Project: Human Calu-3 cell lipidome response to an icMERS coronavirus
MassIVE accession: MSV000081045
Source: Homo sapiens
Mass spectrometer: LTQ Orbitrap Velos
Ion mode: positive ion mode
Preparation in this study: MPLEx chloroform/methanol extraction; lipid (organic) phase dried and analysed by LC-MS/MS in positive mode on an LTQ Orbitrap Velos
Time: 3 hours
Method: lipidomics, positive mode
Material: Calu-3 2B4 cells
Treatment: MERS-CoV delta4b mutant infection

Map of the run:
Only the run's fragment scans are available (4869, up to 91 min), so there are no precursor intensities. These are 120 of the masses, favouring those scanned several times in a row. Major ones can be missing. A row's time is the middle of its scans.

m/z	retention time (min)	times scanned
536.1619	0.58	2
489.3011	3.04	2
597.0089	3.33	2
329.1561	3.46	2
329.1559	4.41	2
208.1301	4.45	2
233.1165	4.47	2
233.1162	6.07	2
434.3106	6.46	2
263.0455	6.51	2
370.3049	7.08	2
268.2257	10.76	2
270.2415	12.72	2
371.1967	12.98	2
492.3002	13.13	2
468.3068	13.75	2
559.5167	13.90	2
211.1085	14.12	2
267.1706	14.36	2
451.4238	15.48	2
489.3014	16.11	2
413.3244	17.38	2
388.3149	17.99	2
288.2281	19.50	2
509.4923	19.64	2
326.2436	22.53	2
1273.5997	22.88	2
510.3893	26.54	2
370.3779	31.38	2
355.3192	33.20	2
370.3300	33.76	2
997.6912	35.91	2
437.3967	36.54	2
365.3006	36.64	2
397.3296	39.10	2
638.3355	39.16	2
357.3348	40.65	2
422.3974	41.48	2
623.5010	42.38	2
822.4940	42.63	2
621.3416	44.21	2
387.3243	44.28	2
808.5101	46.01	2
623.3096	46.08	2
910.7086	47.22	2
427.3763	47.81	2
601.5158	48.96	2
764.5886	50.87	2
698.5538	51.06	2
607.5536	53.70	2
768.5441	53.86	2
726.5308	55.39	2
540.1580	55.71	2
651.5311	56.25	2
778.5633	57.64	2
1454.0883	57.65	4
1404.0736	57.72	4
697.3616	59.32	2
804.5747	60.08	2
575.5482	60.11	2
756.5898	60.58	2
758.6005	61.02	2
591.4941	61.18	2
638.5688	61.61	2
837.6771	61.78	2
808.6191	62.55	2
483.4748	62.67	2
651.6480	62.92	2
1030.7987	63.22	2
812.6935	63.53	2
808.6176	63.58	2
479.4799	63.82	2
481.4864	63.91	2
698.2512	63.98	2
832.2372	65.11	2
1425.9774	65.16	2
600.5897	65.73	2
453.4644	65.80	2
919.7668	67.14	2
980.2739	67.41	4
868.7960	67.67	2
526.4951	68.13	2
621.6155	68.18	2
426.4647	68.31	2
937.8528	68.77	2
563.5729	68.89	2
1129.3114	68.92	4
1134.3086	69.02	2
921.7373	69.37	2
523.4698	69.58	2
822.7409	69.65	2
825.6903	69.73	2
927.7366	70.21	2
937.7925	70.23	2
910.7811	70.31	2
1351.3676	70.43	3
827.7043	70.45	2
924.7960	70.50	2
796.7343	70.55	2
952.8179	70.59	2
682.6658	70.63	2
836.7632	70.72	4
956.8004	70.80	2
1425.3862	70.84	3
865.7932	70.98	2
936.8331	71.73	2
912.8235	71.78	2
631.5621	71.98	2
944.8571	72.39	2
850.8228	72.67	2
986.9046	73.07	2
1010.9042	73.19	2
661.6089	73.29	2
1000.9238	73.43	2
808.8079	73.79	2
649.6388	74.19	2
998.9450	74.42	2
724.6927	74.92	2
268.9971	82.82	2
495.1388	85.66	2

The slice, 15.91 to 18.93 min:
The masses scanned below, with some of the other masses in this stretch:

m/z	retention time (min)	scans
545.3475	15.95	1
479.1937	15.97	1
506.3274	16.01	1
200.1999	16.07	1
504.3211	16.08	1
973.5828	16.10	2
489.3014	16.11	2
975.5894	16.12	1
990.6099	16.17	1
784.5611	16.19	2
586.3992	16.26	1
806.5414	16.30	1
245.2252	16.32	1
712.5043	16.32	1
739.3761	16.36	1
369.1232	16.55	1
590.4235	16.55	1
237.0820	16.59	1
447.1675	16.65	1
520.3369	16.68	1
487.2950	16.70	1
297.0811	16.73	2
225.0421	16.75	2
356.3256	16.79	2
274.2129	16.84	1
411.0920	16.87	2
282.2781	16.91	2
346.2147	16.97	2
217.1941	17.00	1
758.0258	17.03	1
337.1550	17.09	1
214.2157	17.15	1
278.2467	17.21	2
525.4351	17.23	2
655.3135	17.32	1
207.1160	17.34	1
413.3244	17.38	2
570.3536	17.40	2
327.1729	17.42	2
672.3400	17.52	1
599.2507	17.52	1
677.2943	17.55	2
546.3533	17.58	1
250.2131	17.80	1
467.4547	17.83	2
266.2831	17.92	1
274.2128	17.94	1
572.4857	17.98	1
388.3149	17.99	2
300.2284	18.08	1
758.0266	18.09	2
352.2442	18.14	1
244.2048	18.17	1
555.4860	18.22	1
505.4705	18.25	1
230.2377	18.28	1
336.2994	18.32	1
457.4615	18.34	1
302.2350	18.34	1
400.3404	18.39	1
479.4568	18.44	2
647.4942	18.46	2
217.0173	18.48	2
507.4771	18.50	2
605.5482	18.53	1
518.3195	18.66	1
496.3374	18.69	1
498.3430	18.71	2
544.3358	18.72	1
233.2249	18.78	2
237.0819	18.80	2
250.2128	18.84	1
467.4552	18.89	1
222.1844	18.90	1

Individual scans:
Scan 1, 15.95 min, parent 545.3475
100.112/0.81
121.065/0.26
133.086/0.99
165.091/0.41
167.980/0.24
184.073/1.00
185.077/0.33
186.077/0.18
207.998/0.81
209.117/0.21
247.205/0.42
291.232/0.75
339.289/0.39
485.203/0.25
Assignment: Small ions: 133.086 C6H13O3+, 121.065 C8H9O+, 100.112 C6H14N+. Possible markers: 133.086 (polyethylene glycol unit).

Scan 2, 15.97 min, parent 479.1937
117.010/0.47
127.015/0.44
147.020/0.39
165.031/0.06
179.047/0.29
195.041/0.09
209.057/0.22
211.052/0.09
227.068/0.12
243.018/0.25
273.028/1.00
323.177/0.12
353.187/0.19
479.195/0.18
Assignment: C21H37O8P2+; most likely C21H36O8P2 as [M+H]+. No structure assigned. Confidence 0.81.
Fragment ions: 127.015 = C2H8O4P+; 147.020 = C5H8O3P+; 165.031 = C5H10O4P+; 179.047 = C6H12O4P+; 195.041 = C6H12O5P+; 209.057 = C7H14O5P+; 211.052 = C10H12O3P+; 243.018 = C6H13O6P2+; 273.028 = C7H15O7P2+; 323.177 = C18H28O3P+ loss of C3H9O5P; 353.187 = C19H30O4P+ loss of C2H7O4P; 479.195 = precursor
Candidates for C21H36O8P2 [M+H]+, with the chance of each: 0.13 COP(=O)(OC)OCC1(CO)COP(Oc2ccc(C(C)(C)C)cc2C(C)(C)C)OC1 (in silico); 0.87 not listed

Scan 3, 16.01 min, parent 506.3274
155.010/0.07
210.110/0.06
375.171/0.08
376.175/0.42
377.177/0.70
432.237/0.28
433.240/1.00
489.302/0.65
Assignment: Tentative formulas, best first: C23H49NNaO9+ 0.24. Mass differences fit NH3 to 489.302.

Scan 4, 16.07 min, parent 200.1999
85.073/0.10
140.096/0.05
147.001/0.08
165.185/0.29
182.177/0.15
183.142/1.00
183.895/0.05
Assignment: Ion formula probably C12H26NO+. Much of the strong signal is not assigned to this ion.

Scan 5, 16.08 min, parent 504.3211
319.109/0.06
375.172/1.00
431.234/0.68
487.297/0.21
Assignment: Ion formula probably C29H47NO4P+. Confidence 0.59.
Fragment ions: 319.109 = C17H20O4P+ loss of C12H27N; 375.172 = C21H28O4P+ loss of C8H19N; 431.234 = C25H36O4P+ loss of C4H11N; 487.297 = C29H44O4P+ loss of NH3
Candidates for C29H43O4P [M+NH4]+, with the chance of each: 0.47 CC(C)(C)c1cc2c(c(C(C)(C)C)c1)OP(=O)(O)Oc1c(cc(C(C)(C)C)cc1C(C)(C)C)C2; 0.53 not listed

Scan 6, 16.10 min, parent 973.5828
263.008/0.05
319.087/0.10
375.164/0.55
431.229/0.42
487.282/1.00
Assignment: Ion formula probably C58H87O8P2+. A better scan would help confirm this.

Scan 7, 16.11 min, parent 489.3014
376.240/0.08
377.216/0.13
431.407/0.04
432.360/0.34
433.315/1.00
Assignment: Ion formula probably C29H44O4P+. The selected precursor is its M+2 isotope peak.

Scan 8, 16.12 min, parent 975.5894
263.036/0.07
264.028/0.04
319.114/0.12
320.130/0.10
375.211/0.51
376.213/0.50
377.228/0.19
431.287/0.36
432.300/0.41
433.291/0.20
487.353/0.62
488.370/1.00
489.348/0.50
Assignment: Ion formula probably C58H87O8P2+. The selected precursor is its M+2 isotope peak. Confidence 0.76.

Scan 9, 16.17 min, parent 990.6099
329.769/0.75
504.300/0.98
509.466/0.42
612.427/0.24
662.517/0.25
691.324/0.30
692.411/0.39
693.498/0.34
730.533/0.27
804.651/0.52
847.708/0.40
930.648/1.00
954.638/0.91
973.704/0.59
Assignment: Ion formula probably C58H90NO8P2+. This ion alone may not settle the call.

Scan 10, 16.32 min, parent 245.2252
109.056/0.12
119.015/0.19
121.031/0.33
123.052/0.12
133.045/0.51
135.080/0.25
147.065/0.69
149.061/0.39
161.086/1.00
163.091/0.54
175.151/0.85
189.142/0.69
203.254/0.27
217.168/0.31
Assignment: The ion is C18H29+. A better scan would help confirm this. Much of the strong signal is not assigned to this ion.

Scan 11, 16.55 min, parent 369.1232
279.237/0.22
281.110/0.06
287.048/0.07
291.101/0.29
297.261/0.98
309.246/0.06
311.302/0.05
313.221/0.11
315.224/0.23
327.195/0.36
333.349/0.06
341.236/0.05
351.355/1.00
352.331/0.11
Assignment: Ion formula probably C21H22O4P+. A better scan would help confirm this.

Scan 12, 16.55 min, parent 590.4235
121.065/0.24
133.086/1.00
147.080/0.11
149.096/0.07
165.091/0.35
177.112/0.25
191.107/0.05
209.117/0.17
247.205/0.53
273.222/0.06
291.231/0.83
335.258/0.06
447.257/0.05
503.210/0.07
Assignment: Tentatively CCCCCCCCCc1ccc(OCCOCCOCCOCCOCCOCCOCCOCCO)cc1 or a related isomer (C31H56O9, [M+NH4]+). Confidence 0.52.
Fragment ions: 121.065 = C8H9O+; 147.080 = C10H11O+; 149.096 = C10H13O+; 165.091 = C10H13O2+; 191.107 = C12H15O2+; 209.117 = C12H17O3+; 247.205 = C17H27O+; 273.222 = C19H29O+; 291.231 = C19H31O2+; 447.257 = C22H39O9+ loss of C9H21N
Candidates for C31H56O9 [M+NH4]+, with the chance of each: 0.32 CCCCCCCCCc1ccc(OCCOCCOCCOCCOCCOCCOCCOCCO)cc1; 0.06 CCCCCCC(C)(C)c1ccc(OCCOCCOCCOCCOCCOCCOCCOCCO)cc1; 0.04 CCC(C)CCC(CC)c1ccc(OCCOCCOCCOCCOCCOCCOCCOCCO)cc1; 0.04 CCCCC(CCCC)c1ccc(OCCOCCOCCOCCOCCOCCOCCOCCO)cc1; 0.03 CCCCCC(C)(CC)c1ccc(OCCOCCOCCOCCOCCOCCOCCOCCO)cc1; 0.51 not listed

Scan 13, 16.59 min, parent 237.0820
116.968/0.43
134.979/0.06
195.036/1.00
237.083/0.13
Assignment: Reads as inorganic or metal-containing ion. Confidence 0.93.

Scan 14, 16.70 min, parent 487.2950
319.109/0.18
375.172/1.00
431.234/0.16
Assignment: Tentatively CC(C)(C)c1cc2c(c(C(C)(C)C)c1)OP(=O)(O)Oc1c(cc(C(C)(C)C)cc1C(C)(C)C)C2 (C29H43O4P, [M+H]+). Confidence 0.53. Class: Organic phosphoric acids and derivatives.
Fragment ions: 319.109 = C17H20O4P+ loss of C12H24; 375.172 = C21H28O4P+ loss of C8H16; 431.234 = C25H36O4P+ loss of C4H8
Candidates for C29H43O4P [M+H]+, with the chance of each: 0.53 CC(C)(C)c1cc2c(c(C(C)(C)C)c1)OP(=O)(O)Oc1c(cc(C(C)(C)C)cc1C(C)(C)C)C2; 0.04 CC(C)(C)c1ccc2c(C(C)(C)C)c1Cc1c(C(C)(C)C)ccc(c1C(C)(C)C)OP(=O)(O)O2; 0.04 COP1(=O)Oc2c(cc(C(C)(C)C)cc2C(C)(C)C)-c2cc(C(C)(C)C)cc(C(C)(C)C)c2O1; 0.04 CC(C)(C)c1cc2c(c(C(C)(C)C)c1)Cc1c(cc(C(C)(C)C)cc1C(C)(C)C)OP(=O)(O)O2; 0.35 not listed

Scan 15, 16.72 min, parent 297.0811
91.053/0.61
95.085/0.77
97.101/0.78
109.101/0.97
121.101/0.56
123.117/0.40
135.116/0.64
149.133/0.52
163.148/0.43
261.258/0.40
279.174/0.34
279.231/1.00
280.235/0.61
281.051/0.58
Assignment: Small ions: 95.085 C7H11+, 91.053 C7H7+. Possible markers: 91.053 (benzyl or tropylium).

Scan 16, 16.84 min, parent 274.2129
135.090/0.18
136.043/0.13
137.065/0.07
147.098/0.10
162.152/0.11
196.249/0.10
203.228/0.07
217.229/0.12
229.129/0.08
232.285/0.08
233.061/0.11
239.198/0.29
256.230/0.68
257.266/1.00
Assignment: The ion is C16H29NNaO+. This ion alone may not settle the call. Much of the strong signal is not assigned to this ion.

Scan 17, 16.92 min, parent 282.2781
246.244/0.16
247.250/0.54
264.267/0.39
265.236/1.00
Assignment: The ion is C18H36NO+. A better scan would help confirm this. Much of the strong signal is not assigned to this ion.

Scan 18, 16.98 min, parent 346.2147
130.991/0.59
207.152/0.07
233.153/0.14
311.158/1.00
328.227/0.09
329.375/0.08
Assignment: Ion formula probably C24H28NO+. A better scan would help confirm this. Much of the strong signal is not assigned to this ion.

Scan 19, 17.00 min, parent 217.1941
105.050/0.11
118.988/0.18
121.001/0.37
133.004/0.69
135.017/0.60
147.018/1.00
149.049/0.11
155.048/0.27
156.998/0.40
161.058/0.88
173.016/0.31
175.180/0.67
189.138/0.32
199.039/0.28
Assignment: The ion is C16H25+. A better scan would help confirm this. Much of the strong signal is not assigned to this ion.

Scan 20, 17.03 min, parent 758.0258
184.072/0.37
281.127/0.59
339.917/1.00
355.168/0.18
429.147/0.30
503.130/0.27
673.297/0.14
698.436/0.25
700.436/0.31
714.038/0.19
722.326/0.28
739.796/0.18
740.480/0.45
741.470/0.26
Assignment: Reads as siloxane background ion. A better scan would help confirm this. Confidence 0.93.

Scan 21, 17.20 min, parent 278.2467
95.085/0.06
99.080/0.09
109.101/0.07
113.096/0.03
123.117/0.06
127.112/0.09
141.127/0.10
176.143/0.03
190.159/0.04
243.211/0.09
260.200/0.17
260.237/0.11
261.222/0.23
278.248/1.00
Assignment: A weak lead: FA 18:3 amide, C18H31NO, [M+H]+. Confidence 0.54.
Fragment ions: 95.085 = C7H11+ loss of C11H21NO; 99.080 = C6H11O+ loss of C12H21N; 109.101 = C8H13+ loss of C10H19NO; 113.096 = C7H13O+ loss of C11H19N; 123.117 = C9H15+ loss of C9H17NO; 127.112 = C8H15O+ loss of C10H17N; 141.127 = C9H17O+ loss of C9H15N; 176.143 = C12H18N+ loss of C6H14O; 190.159 = C13H20N+ loss of C5H12O; 243.211 = C18H27+ loss of H2O + NH3; 260.237 = C18H30N+ loss of H2O; 261.222 = C18H29O+ loss of NH3; 278.248 = precursor

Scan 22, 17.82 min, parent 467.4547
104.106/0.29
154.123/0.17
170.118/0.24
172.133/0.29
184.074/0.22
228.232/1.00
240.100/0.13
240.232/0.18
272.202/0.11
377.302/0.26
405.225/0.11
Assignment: Ion formula probably C29H59N2O2+. Confidence 0.71.
Fragment ions: 104.106 = C5H14NO+; 154.123 = C9H16NO+; 170.118 = C9H16NO2+; 172.133 = C9H18NO2+; 228.232 = C14H30NO+; 240.232 = C15H30NO+
Candidates for C29H58N2O2 [M+H]+, with the chance of each: 0.17 N-[(tetradecanoylamino)methyl]tetradecanamide, CCCCCCCCCCCCCC(=O)NCNC(=O)CCCCCCCCCCCCC; 0.83 not listed

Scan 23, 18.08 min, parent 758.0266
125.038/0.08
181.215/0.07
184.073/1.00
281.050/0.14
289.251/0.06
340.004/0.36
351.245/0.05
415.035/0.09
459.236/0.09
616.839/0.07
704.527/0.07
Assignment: Reads as siloxane background ion. A better scan would help confirm this. Confidence 0.93.

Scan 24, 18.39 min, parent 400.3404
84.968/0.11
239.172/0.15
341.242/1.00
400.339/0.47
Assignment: Ion formula probably C23H46NO4+. Much of the strong signal is not assigned to this ion.

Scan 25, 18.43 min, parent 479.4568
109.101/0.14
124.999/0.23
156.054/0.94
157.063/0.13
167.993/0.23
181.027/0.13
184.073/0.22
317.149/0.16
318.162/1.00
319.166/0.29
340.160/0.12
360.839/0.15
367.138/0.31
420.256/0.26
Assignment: Small ions: 109.101 C8H13+.

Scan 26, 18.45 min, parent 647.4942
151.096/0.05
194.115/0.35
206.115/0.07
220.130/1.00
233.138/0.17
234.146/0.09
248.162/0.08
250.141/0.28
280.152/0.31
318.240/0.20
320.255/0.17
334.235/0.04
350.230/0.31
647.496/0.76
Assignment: C36H68N2NaO6+; most likely C36H68N2O6 as [M+Na]+. No structure assigned. Confidence 0.77.
Fragment ions: 151.096 = C6H15O4+; 194.115 = C9H17NNaO2+; 206.115 = C10H17NNaO2+; 220.130 = C11H19NNaO2+; 233.138 = C11H21O5+; 234.146 = C12H21NNaO2+; 248.162 = C13H23NNaO2+; 250.141 = C12H21NNaO3+; 280.152 = C13H23NNaO4+; 318.240 = C18H33NNaO2+; 320.255 = C18H35NNaO2+; 334.235 = C18H33NNaO3+; 350.230 = C18H33NNaO4+; 647.496 = precursor

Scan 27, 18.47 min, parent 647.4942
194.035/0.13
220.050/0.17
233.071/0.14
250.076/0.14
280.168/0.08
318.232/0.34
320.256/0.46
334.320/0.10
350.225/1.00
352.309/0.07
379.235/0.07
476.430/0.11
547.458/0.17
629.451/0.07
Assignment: C36H68N2NaO6+; most likely C36H68N2O6 as [M+Na]+. No structure assigned. A better scan would help confirm this. Confidence 0.72.
Fragment ions: 280.168 = C19H22NO+; 320.256 = C18H35NNaO2+; 350.225 = C24H30O2+•; 476.430 = C27H58NO5+ loss of C9H10NNaO

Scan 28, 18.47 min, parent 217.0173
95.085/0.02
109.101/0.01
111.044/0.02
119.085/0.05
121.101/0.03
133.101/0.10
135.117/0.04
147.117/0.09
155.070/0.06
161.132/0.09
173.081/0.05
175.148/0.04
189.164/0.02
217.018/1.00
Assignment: Small ions: 111.044 C6H7O2+.

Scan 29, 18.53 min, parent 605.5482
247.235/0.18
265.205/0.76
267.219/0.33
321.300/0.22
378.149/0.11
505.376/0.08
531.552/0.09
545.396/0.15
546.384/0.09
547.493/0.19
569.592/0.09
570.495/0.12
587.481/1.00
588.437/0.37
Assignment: The ion is C39H73O4+. A better scan would help confirm this.

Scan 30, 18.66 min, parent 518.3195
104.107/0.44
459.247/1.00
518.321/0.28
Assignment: Likely the lipid LPC 16:0 (C24H50NO7P, [M+Na]+). Confidence 0.73.
Fragment ions: 104.107 = C5H14NO+; 459.247 = C21H41NaO7P+ loss of C3H9N; 518.321 = precursor

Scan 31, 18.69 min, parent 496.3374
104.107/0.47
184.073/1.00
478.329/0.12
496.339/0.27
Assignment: Appears at about the same time as scan 30, and together they fit one molecule, C24H50NO7P, as [M+Na]+ there and [M+H]+ here. lysophosphatidylcholine; LPC 16:0; C24H50NO7P; [M+H]+.
Fragment ions: 104.107 = C5H14NO+; 184.073 = C5H15NO4P+; 478.329 = C24H49NO6P+ loss of H2O; 496.339 = precursor

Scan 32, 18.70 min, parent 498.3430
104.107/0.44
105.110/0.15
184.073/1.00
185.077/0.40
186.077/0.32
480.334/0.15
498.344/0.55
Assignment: Mass differences fit H2O to 480.334. Small ions: 104.107 C5H14NO+. Possible markers: 104.107 (choline).

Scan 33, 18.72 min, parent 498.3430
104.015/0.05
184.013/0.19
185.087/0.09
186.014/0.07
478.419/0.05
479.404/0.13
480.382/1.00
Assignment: Ion formula probably C24H51NO7P+. The selected precursor is its M+2 isotope peak.

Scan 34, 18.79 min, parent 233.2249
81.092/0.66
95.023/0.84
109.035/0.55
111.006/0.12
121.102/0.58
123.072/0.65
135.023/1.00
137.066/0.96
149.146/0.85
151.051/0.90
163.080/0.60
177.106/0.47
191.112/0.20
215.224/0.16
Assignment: The ion is C17H29+. A better scan would help confirm this. Much of the strong signal is not assigned to this ion.

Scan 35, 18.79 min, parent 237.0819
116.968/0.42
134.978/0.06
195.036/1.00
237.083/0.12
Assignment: Reads as inorganic or metal-containing ion. Confidence 0.93.

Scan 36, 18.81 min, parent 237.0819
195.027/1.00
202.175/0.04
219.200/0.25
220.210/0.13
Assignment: Reads as inorganic or metal-containing ion. A better scan would help confirm this. Confidence 0.91.

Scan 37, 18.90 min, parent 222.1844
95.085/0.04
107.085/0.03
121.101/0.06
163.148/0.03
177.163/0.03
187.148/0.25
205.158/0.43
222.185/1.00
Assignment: The ion is C14H24NO+. Confidence 0.99.
Fragment ions: 95.085 = C7H11+ loss of C7H13NO; 107.085 = C8H11+ loss of C6H13NO; 121.101 = C9H13+ loss of C5H11NO; 163.148 = C12H19+ loss of C2H5NO; 177.163 = C13H21+ loss of CH3NO; 187.148 = C14H19+ loss of H2O + NH3; 205.158 = C14H21O+ loss of NH3; 222.185 = precursor

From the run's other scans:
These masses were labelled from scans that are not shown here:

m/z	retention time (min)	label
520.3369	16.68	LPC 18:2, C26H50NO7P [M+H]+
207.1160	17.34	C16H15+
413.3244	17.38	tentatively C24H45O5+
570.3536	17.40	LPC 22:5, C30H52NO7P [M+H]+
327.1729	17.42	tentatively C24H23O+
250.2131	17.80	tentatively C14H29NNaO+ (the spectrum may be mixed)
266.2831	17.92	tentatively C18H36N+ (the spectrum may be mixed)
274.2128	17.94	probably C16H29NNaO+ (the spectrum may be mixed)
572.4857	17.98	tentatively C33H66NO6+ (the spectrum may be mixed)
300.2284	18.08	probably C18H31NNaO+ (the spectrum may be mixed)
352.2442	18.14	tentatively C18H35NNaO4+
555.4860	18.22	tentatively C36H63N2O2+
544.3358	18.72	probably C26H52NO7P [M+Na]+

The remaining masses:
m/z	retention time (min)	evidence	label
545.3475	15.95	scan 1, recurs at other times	unlabelled (perhaps background, or a peak's tail)
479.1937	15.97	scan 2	probably C21H36O8P2 [M+H]+
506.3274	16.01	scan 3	unlabelled
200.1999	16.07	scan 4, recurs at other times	tentatively C12H26NO+ (the spectrum may be mixed) (perhaps background, or a peak's tail)
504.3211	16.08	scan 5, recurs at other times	tentatively C29H47NO4P+ (perhaps background, or a peak's tail)
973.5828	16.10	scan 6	tentatively C58H87O8P2+
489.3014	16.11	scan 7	perhaps an isotope peak of C29H44O4P+
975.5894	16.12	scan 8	perhaps an isotope peak of C58H87O8P2+
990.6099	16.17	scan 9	tentatively C58H90NO8P2+
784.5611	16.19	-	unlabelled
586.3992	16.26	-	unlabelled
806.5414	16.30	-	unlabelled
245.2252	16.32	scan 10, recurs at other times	probably C18H29+ (the spectrum may be mixed) (perhaps background, or a peak's tail)
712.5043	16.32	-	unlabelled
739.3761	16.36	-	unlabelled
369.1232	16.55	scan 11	tentatively C21H22O4P+
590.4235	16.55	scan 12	tentatively CCCCCCCCCc1ccc(OCCOCCOCCOCCOCCOCCOCCOCCO)cc1 or an isomer, C31H56O9 [M+NH4]+, usually a lab contaminant
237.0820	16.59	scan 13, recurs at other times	probably an inorganic or metal-containing ion (perhaps background, or a peak's tail)
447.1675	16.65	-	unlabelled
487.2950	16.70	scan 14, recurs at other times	tentatively CC(C)(C)c1cc2c(c(C(C)(C)C)c1)OP(=O)(O)Oc1c(cc(C(C)(C)C)cc1C(C)(C)C)C2, C29H43O4P [M+H]+, usually a lab contaminant (perhaps background, or a peak's tail)
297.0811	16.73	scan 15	unlabelled
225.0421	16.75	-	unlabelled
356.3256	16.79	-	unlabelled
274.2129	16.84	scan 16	probably C16H29NNaO+ (the spectrum may be mixed)
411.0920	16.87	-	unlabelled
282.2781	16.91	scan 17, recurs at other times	probably C18H36NO+ (the spectrum may be mixed) (perhaps background, or a peak's tail)
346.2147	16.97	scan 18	tentatively C24H28NO+ (the spectrum may be mixed)
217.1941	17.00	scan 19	probably C16H25+ (the spectrum may be mixed)
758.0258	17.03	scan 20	probably a siloxane background ion
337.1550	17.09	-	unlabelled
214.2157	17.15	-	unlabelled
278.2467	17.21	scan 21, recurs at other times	tentatively FA 18:3 amide, C18H31NO [M+H]+ (perhaps background, or a peak's tail)
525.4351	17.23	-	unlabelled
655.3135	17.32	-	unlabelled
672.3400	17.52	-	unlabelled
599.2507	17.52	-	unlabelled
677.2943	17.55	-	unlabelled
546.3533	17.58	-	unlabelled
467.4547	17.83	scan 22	tentatively C29H59N2O2+
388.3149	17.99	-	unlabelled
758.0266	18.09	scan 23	probably a siloxane background ion
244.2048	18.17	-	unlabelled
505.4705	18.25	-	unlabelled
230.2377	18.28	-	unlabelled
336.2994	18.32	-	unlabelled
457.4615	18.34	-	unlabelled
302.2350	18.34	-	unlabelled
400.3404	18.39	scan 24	tentatively C23H46NO4+ (the spectrum may be mixed)
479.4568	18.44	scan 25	unlabelled
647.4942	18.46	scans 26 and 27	probably C36H68N2O6 [M+Na]+
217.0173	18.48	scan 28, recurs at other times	unlabelled (perhaps background, or a peak's tail)
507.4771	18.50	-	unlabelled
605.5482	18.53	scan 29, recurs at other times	probably C39H73O4+ (perhaps background, or a peak's tail)
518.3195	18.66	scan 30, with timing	probably [M+Na]+ of the molecule that gives 496.3374 (LPC 16:0)
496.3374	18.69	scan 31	LPC 16:0, C24H50NO7P [M+H]+
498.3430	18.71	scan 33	perhaps an isotope peak of C24H51NO7P+
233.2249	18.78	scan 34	probably C17H29+ (the spectrum may be mixed)
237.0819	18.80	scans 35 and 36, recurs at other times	probably an inorganic or metal-containing ion (perhaps background, or a peak's tail)
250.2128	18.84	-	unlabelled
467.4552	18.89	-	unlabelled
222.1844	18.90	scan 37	C14H24NO+

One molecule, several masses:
- At 18.69 min, 2 masses probably come from one molecule, LPC 16:0 (C24H50NO7P): 496.3374 [M+H]+ and 518.3195 [M+Na]+.